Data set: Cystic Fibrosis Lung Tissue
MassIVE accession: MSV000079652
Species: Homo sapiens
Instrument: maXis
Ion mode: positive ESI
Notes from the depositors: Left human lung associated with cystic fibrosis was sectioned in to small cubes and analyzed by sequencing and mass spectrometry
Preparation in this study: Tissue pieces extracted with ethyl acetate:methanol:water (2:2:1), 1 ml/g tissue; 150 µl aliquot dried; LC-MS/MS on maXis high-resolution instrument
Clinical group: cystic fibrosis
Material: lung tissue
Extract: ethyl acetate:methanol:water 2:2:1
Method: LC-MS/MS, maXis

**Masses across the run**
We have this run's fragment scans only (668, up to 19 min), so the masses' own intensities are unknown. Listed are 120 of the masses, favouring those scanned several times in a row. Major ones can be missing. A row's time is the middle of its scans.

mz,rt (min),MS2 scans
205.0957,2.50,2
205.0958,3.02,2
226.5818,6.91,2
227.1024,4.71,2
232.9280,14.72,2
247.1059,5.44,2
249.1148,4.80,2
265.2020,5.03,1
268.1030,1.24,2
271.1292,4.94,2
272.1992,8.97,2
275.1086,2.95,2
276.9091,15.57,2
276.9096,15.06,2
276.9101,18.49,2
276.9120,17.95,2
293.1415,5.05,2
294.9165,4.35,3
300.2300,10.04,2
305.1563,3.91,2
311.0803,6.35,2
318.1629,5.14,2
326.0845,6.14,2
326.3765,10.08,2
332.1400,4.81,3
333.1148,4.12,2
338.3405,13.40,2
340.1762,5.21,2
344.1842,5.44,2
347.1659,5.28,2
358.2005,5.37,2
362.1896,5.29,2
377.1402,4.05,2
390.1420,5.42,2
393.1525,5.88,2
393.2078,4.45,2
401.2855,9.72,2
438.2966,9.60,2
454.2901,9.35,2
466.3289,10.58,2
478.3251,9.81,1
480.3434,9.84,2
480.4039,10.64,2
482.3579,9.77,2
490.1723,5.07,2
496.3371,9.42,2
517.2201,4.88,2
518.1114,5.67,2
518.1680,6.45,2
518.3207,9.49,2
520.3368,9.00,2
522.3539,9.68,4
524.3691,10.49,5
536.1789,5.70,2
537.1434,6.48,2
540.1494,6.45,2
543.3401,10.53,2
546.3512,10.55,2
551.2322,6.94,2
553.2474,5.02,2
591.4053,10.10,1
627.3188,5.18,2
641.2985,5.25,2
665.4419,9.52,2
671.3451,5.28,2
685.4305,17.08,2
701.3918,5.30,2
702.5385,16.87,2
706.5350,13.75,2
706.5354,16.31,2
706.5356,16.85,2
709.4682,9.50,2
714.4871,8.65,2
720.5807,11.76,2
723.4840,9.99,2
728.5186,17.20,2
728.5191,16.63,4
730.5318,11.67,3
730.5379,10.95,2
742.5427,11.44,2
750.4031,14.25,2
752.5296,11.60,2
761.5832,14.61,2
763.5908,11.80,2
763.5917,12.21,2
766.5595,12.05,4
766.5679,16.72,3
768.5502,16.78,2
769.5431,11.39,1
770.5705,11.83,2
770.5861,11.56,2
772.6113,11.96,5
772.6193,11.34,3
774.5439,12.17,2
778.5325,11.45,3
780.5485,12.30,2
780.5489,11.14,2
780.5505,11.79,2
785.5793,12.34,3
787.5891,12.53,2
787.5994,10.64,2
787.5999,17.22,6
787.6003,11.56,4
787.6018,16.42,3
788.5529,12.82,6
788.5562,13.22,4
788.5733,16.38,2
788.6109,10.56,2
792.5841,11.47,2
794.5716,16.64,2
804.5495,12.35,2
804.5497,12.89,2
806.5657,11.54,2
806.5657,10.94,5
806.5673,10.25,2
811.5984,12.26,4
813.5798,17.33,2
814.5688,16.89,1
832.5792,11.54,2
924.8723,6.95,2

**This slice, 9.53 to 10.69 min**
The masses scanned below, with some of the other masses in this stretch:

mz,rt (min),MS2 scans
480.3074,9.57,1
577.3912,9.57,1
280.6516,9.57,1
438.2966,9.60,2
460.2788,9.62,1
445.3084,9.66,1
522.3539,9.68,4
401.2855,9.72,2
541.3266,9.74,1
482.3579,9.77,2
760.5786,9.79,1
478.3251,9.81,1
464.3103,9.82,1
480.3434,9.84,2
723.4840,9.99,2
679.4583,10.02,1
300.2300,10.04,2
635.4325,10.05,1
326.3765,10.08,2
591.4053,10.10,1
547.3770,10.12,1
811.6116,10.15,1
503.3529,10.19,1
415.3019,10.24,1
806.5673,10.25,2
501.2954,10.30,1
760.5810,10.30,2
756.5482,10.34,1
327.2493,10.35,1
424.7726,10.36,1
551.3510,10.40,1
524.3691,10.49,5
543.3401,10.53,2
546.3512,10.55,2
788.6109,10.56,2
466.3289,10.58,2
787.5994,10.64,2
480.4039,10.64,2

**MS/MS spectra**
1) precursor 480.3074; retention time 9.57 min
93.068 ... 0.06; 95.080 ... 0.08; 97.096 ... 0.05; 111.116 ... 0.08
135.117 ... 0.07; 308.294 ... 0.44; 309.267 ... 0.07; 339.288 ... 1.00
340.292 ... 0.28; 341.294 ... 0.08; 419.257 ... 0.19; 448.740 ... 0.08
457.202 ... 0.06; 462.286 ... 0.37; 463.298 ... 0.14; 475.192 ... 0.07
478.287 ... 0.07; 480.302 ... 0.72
Fragments are those of a lysophosphatidylethanolamine. Mass fits LPE 18:1, C23H46NO7P, as [M+H]+.

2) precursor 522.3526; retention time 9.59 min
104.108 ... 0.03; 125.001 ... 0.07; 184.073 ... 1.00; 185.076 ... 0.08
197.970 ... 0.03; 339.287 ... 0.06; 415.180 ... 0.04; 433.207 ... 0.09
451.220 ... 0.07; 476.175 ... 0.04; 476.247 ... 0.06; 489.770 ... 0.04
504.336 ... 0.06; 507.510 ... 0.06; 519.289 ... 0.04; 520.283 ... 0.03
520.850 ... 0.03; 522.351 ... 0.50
LPC 18:1, C26H52NO7P, [M+H]+; lysophosphatidylcholine by its class-specific fragments.

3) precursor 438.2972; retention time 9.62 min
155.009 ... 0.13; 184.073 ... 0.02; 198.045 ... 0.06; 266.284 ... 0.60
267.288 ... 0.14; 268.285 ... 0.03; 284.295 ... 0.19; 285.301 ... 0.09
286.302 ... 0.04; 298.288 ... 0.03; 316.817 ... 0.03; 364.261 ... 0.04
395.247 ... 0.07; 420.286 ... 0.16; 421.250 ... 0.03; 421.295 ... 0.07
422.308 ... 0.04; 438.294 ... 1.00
Likely formula C21H44NO6P ([M+H]+, ion C21H45NO6P+).

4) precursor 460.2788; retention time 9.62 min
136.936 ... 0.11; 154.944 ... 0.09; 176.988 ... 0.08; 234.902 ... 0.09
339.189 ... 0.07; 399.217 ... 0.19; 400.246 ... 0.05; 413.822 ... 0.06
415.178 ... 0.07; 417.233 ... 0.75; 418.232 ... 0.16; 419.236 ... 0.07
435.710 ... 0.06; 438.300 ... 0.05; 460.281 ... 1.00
Elutes with scan 3, and together they fit one molecule, C21H44NO6P, as [M+H]+ there and [M+Na]+ here. So this ion is probably C21H44NNaO6P+.

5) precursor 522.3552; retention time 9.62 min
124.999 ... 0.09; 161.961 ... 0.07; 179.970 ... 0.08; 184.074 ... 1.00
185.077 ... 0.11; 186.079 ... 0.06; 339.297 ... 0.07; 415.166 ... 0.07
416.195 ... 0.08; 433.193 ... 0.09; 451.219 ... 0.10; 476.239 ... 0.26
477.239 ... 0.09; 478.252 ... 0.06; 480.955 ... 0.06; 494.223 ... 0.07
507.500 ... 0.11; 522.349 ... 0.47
Ion formula C26H53NO7P+; adduct and structure open. Class: Glycerophospholipids.

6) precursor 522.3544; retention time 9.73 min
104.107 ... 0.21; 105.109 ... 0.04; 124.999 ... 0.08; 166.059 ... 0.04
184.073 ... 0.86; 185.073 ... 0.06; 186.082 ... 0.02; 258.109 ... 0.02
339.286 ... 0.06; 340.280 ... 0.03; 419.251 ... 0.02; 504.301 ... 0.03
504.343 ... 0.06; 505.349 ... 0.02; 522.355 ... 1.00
Fragments: 504.343 C26H51NO6P+, 124.999 C2H6O4P+, 104.107 C5H14NO+. Fragments are those of a lysophosphatidylcholine. Mass fits LPC 18:1, C26H52NO7P, as [M+H]+.

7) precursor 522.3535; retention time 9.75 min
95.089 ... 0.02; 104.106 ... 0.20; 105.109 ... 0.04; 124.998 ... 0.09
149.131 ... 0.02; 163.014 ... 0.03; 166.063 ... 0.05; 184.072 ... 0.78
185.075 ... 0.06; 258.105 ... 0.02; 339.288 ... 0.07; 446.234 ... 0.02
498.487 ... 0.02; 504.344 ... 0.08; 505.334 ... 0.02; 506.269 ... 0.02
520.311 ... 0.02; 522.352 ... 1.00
Peaks explained: 504.344 C26H51NO6P+, 339.288 C21H39O3+, 104.106 C5H14NO+. [M+H]+ of LPC 18:1, C26H52NO7P (rule-based lipid annotation).

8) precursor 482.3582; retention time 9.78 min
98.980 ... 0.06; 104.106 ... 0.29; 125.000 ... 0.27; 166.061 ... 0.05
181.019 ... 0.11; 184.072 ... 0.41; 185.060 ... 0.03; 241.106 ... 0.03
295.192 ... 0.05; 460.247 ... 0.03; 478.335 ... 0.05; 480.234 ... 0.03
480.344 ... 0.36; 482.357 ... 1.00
Probably LPC O-16:0, C24H52NO6P, as [M+H]+.

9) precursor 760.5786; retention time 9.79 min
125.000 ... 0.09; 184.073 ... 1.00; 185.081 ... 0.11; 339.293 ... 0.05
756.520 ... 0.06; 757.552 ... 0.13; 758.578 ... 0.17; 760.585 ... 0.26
[M+H]+ of PC 34:1, C42H82NO8P (rule-based lipid annotation).

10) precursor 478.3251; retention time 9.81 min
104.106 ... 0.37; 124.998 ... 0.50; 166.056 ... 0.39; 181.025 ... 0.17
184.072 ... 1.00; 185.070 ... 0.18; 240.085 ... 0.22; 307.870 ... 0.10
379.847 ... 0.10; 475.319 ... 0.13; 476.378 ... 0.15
Tentative composition C24H49NO6P+.

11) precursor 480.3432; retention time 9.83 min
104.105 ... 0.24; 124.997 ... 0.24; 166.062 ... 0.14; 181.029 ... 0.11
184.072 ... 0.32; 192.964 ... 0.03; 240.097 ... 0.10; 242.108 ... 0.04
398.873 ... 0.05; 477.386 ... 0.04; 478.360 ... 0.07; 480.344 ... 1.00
Ion formula C24H51NO6P+; adduct and structure open. This scan alone may not settle the call.

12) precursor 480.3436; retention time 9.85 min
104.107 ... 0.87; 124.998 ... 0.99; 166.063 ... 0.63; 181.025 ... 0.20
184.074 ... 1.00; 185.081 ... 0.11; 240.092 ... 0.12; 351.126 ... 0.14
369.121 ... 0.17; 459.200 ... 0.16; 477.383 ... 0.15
Peaks explained: 181.025 C5H10O5P+, 166.063 C5H13NO3P+, 124.998 C2H6O4P+, 104.107 C5H14NO+. Tentative: LPC O-16:1 (C24H50NO6P, [M+H]+). The chain is known only by its carbons and double bonds.

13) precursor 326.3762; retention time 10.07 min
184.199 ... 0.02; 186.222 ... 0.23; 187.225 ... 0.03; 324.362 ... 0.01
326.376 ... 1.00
[M]+ of C22H48N; probably Didecyl-dimethylammonium, CCCCCCCCCC[N+](C)(C)CCCCCCCCCC or a near isomer.

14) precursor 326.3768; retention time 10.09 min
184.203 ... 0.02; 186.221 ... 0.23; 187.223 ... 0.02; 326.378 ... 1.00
[M]+ of C22H48N: Didecyl-dimethylammonium, CCCCCCCCCC[N+](C)(C)CCCCCCCCCC, or an isomer much like it.

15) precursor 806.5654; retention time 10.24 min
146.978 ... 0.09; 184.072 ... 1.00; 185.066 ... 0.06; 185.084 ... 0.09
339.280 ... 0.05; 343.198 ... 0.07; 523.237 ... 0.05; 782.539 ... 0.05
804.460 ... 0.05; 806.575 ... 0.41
Probably PC 38:6, C46H80NO8P, as [M+H]+.

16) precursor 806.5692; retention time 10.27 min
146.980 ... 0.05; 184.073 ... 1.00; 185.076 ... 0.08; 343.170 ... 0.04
Probably PC 38:6, C46H80NO8P, as [M+H]+.

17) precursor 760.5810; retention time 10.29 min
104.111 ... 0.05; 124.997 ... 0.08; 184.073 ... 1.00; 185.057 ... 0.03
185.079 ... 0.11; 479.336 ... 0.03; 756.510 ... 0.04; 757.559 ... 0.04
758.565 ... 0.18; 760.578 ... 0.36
Lipid: PC 34:1 (C42H82NO8P, [M+H]+). Only the total of carbons and double bonds is known.

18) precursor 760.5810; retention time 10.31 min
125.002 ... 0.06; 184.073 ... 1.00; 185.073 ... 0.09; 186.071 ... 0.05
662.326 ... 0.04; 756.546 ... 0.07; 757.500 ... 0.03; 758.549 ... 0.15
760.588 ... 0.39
PC 34:1, C42H82NO8P, [M+H]+; phosphatidylcholine by its class-specific fragments.

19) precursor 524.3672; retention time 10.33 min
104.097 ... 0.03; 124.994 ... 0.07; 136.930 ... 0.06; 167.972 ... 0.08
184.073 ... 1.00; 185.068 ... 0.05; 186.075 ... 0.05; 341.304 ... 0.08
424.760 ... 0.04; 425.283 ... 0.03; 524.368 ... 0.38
Ion formula C26H55NO7P+; adduct and structure open.

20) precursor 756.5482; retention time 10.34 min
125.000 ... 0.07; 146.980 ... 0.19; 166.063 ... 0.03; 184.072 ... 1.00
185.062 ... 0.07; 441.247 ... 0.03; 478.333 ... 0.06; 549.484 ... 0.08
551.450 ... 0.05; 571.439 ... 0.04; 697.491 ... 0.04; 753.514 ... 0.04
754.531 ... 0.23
Fragment formulas: 549.484 C35H65O4+, 125.000 C2H6O4P+. Likely formula C42H78NO8P ([M+H]+, ion C42H79NO8P+).

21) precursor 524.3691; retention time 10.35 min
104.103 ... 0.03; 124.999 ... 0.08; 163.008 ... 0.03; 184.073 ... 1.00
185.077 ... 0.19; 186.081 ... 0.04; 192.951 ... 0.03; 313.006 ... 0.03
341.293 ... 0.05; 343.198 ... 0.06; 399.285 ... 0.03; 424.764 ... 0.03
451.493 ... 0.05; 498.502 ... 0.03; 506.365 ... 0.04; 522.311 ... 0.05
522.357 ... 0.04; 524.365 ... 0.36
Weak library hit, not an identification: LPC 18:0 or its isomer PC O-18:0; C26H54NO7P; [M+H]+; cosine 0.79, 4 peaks.

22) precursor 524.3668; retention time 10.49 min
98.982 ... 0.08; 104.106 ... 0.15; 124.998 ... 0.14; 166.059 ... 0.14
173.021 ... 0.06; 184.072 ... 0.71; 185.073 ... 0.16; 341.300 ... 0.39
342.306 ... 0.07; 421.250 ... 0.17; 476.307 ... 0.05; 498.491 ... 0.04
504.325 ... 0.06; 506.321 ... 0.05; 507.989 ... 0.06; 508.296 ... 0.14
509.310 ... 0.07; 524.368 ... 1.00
Assigned ions: 173.021 C3H10O6P+, 104.106 C5H14NO+. lysophosphatidylcholine; LPC 18:0; C26H54NO7P; [M+H]+.

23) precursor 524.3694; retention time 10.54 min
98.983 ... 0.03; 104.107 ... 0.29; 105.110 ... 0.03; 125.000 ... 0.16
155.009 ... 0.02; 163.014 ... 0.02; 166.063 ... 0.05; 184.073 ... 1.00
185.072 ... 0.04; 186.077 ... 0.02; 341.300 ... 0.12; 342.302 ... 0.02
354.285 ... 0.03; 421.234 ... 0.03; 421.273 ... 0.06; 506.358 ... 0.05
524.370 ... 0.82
[M+H]+ of LPC 18:0, C26H54NO7P (rule-based lipid annotation).

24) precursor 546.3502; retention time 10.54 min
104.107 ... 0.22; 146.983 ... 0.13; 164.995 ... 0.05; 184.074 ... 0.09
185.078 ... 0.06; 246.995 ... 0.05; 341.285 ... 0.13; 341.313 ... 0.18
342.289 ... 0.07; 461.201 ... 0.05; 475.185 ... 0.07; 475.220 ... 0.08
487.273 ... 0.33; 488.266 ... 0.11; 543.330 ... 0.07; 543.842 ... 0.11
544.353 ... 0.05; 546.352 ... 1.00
Elutes with scan 22, and together they fit one molecule, C26H54NO7P, as [M+H]+ there and [M+Na]+ here. That would make the ion C26H54NNaO7P+.

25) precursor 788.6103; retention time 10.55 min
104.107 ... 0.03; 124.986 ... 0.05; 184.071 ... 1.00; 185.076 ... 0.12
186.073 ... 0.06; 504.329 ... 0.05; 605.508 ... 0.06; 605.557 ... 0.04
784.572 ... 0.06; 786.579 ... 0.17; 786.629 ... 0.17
[M+H]+ of PC 36:1, C44H86NO8P (rule-based lipid annotation).

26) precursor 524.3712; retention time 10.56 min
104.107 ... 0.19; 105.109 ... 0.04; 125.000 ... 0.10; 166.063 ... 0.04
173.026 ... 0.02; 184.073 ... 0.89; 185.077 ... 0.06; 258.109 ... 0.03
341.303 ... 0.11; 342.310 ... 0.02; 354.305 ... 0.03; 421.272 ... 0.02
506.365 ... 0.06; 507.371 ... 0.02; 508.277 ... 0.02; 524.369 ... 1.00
Assigned ions: 341.303 C21H41O3+, 104.107 C5H14NO+. [M+H]+ of LPC 18:0, C26H54NO7P (rule-based lipid annotation).

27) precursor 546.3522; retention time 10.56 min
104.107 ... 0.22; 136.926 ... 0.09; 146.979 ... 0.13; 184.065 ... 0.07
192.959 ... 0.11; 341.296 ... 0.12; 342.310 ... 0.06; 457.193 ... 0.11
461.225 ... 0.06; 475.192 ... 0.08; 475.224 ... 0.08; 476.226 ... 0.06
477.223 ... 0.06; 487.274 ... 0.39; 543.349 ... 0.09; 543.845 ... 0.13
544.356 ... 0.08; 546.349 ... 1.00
Comes out with scan 22, and together they fit one molecule, C26H54NO7P, as [M+H]+ there and [M+Na]+ here. The ion is then C26H54NNaO7P+.

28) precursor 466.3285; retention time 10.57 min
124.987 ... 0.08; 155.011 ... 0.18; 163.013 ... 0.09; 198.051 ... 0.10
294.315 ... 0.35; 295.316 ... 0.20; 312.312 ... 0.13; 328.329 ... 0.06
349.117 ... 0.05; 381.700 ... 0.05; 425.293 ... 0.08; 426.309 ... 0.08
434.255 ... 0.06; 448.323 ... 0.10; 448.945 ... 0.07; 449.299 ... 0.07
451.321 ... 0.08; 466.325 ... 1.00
Fragments: 449.299 C23H46O6P+, 294.315 C20H40N+, 198.051 C5H13NO5P+, 155.011 C3H8O5P+. Ion formula C23H49NO6P+; adduct and structure open.

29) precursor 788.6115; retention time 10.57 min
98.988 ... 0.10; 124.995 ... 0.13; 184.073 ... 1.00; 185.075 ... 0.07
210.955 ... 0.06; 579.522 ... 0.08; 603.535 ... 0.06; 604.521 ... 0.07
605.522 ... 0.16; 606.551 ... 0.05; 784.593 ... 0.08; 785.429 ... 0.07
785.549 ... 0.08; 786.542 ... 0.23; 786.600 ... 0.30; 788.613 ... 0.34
Level 3: PC 36:1 | C44H86NO8P | [M+H]+.

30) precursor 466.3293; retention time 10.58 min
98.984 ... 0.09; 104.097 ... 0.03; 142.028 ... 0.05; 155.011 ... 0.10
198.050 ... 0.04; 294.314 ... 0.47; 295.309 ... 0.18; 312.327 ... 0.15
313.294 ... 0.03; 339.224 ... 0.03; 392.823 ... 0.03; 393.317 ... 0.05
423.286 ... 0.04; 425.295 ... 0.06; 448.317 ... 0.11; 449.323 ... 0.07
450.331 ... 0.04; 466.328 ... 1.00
Mass differences fit H2O to 448.317. Likely formula C23H48NO6P ([M+H]+, ion C23H49NO6P+).

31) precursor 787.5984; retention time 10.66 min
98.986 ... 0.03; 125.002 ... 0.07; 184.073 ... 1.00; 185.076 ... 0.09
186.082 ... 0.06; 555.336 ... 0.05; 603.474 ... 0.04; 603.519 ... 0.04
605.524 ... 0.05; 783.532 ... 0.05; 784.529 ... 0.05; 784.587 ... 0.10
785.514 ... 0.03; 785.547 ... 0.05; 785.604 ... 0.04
Tentative composition C44H85NO8P+. What was isolated is the M+1 isotope of that ion.

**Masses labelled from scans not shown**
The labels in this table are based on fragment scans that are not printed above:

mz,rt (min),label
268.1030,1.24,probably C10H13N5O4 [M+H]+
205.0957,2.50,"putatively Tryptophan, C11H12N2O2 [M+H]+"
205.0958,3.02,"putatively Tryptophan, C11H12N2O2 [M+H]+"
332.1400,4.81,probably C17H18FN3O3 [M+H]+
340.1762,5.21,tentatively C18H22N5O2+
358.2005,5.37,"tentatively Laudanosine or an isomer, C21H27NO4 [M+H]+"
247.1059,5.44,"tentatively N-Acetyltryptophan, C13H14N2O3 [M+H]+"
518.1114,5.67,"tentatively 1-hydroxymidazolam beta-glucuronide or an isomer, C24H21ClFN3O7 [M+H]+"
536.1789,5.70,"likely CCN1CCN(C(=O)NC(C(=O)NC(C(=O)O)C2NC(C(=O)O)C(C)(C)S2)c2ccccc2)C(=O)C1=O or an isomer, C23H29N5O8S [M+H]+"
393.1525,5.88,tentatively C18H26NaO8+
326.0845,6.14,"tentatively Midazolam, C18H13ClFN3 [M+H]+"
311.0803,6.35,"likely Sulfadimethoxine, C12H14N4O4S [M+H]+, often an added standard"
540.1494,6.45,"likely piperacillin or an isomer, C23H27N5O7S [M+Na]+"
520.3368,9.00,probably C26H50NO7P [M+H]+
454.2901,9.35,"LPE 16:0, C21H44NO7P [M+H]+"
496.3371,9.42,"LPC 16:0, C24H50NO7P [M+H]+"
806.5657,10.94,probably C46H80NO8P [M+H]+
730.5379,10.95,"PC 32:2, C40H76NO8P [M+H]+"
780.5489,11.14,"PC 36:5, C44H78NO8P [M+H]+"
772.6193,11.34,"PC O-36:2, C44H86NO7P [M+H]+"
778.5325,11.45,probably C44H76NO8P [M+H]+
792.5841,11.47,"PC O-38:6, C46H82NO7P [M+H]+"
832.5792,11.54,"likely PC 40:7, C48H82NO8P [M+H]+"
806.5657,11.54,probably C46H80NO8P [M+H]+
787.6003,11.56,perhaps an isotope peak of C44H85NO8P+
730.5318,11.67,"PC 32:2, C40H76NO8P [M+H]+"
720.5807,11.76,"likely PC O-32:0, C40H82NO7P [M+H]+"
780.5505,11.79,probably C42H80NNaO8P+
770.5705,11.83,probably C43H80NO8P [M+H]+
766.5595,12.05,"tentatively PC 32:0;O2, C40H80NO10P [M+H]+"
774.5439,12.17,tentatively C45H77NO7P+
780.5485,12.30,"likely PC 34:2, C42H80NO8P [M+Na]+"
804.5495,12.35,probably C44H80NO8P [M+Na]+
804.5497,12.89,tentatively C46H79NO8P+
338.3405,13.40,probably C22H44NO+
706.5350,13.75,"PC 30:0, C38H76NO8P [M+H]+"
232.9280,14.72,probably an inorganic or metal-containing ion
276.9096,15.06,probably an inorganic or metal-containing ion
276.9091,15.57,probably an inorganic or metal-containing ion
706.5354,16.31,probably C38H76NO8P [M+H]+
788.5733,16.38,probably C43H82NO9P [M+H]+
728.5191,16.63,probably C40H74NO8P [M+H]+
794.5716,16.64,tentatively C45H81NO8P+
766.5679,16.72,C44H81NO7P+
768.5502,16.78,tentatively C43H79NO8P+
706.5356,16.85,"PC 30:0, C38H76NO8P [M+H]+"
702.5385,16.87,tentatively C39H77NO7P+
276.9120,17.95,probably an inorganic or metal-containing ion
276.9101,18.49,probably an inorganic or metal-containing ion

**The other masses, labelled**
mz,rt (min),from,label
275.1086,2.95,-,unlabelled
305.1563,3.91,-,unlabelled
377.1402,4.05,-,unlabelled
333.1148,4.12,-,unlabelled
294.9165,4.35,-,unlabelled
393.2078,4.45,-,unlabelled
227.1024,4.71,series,"probably an ethoxylated polymer, in a series 44.026 Da apart in neutral mass"
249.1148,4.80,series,"probably an ethoxylated polymer, in a series 44.026 Da apart in neutral mass"
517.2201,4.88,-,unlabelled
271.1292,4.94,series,"probably an ethoxylated polymer, in a series 44.026 Da apart in neutral mass"
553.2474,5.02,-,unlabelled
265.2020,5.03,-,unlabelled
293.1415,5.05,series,"probably an ethoxylated polymer, in a series 44.026 Da apart in neutral mass"
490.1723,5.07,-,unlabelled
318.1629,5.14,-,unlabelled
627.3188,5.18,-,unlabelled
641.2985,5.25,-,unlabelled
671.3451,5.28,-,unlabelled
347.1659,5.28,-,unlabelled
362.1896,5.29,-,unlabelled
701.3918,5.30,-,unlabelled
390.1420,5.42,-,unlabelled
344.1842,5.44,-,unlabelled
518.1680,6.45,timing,probably [M+H]+ of the molecule that gives 540.1494 (likely piperacillin or an isomer)
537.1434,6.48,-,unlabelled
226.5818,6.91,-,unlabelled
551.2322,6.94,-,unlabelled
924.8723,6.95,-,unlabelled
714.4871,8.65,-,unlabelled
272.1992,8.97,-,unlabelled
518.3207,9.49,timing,probably [M+Na]+ of the molecule that gives 496.3371 (LPC 16:0)
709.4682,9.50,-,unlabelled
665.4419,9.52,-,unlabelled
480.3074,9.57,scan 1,"LPE 18:1, C23H46NO7P [M+H]+"
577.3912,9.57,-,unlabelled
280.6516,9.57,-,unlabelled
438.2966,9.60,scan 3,probably C21H44NO6P [M+H]+
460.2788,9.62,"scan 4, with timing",probably [M+Na]+ of the molecule that gives 438.2966 (C21H44NO6P)
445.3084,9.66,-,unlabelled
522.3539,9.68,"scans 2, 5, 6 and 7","LPC 18:1, C26H52NO7P [M+H]+"
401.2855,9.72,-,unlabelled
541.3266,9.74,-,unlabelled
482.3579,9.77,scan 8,"likely LPC O-16:0, C24H52NO6P [M+H]+"
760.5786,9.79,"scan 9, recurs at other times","PC 34:1, C42H82NO8P [M+H]+ (perhaps background, or a peak's tail)"
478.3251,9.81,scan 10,tentatively C24H49NO6P+
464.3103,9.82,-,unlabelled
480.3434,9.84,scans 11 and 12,"tentatively LPC O-16:1 or an isomer, C24H50NO6P [M+H]+"
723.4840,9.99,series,"probably an ethoxylated polymer, in a series 44.026 Da apart in neutral mass"
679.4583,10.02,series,"probably an ethoxylated polymer, in a series 44.026 Da apart in neutral mass"
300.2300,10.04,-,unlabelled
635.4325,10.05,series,"probably an ethoxylated polymer, in a series 44.026 Da apart in neutral mass"
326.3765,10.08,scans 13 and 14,"likely Didecyl-dimethylammonium or an isomer, C22H48N [M]+, usually a lab contaminant"
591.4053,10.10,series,"probably an ethoxylated polymer, in a series 44.026 Da apart in neutral mass"
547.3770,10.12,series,"probably an ethoxylated polymer, in a series 44.026 Da apart in neutral mass"
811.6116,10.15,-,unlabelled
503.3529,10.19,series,"probably an ethoxylated polymer, in a series 44.026 Da apart in neutral mass"
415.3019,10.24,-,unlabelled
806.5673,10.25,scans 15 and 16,"likely PC 38:6, C46H80NO8P [M+H]+"
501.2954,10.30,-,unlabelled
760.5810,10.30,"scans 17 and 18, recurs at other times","PC 34:1, C42H82NO8P [M+H]+ (perhaps background, or a peak's tail)"
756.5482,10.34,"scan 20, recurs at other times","probably C42H78NO8P [M+H]+ (perhaps background, or a peak's tail)"
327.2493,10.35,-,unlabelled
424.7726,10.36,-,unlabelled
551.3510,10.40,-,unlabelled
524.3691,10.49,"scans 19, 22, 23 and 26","LPC 18:0, C26H54NO7P [M+H]+"
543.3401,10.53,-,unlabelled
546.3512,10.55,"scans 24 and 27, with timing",probably [M+Na]+ of the molecule that gives 524.3691 (LPC 18:0)
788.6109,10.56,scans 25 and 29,"PC 36:1, C44H86NO8P [M+H]+"
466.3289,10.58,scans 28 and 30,probably C23H48NO6P [M+H]+
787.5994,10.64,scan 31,perhaps an isotope peak of C44H85NO8P+
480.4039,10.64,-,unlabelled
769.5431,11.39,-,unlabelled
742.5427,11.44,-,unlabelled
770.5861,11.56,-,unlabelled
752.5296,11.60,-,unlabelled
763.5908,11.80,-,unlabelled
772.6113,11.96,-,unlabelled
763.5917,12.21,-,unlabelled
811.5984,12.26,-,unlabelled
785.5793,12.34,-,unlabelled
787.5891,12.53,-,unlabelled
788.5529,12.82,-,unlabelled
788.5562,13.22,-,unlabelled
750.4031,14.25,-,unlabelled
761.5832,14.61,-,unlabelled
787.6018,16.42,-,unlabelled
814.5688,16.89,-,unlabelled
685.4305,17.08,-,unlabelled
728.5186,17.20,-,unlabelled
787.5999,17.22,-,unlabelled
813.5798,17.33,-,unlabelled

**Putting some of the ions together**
- At 6.45 min, 2 masses probably come from one molecule, likely piperacillin or an isomer (C23H27N5O7S): 540.1494 [M+Na]+ and 518.1680 [M+H]+.
- At 9.42 min, 2 masses probably come from one molecule, LPC 16:0 (C24H50NO7P): 496.3371 [M+H]+ and 518.3207 [M+Na]+.
- At 9.60 min, 2 masses probably come from one molecule, C21H44NO6P: 438.2966 [M+H]+ and 460.2788 [M+Na]+.
- At 10.49 min, 2 masses probably come from one molecule, LPC 18:0 (C26H54NO7P): 524.3691 [M+H]+ and 546.3512 [M+Na]+.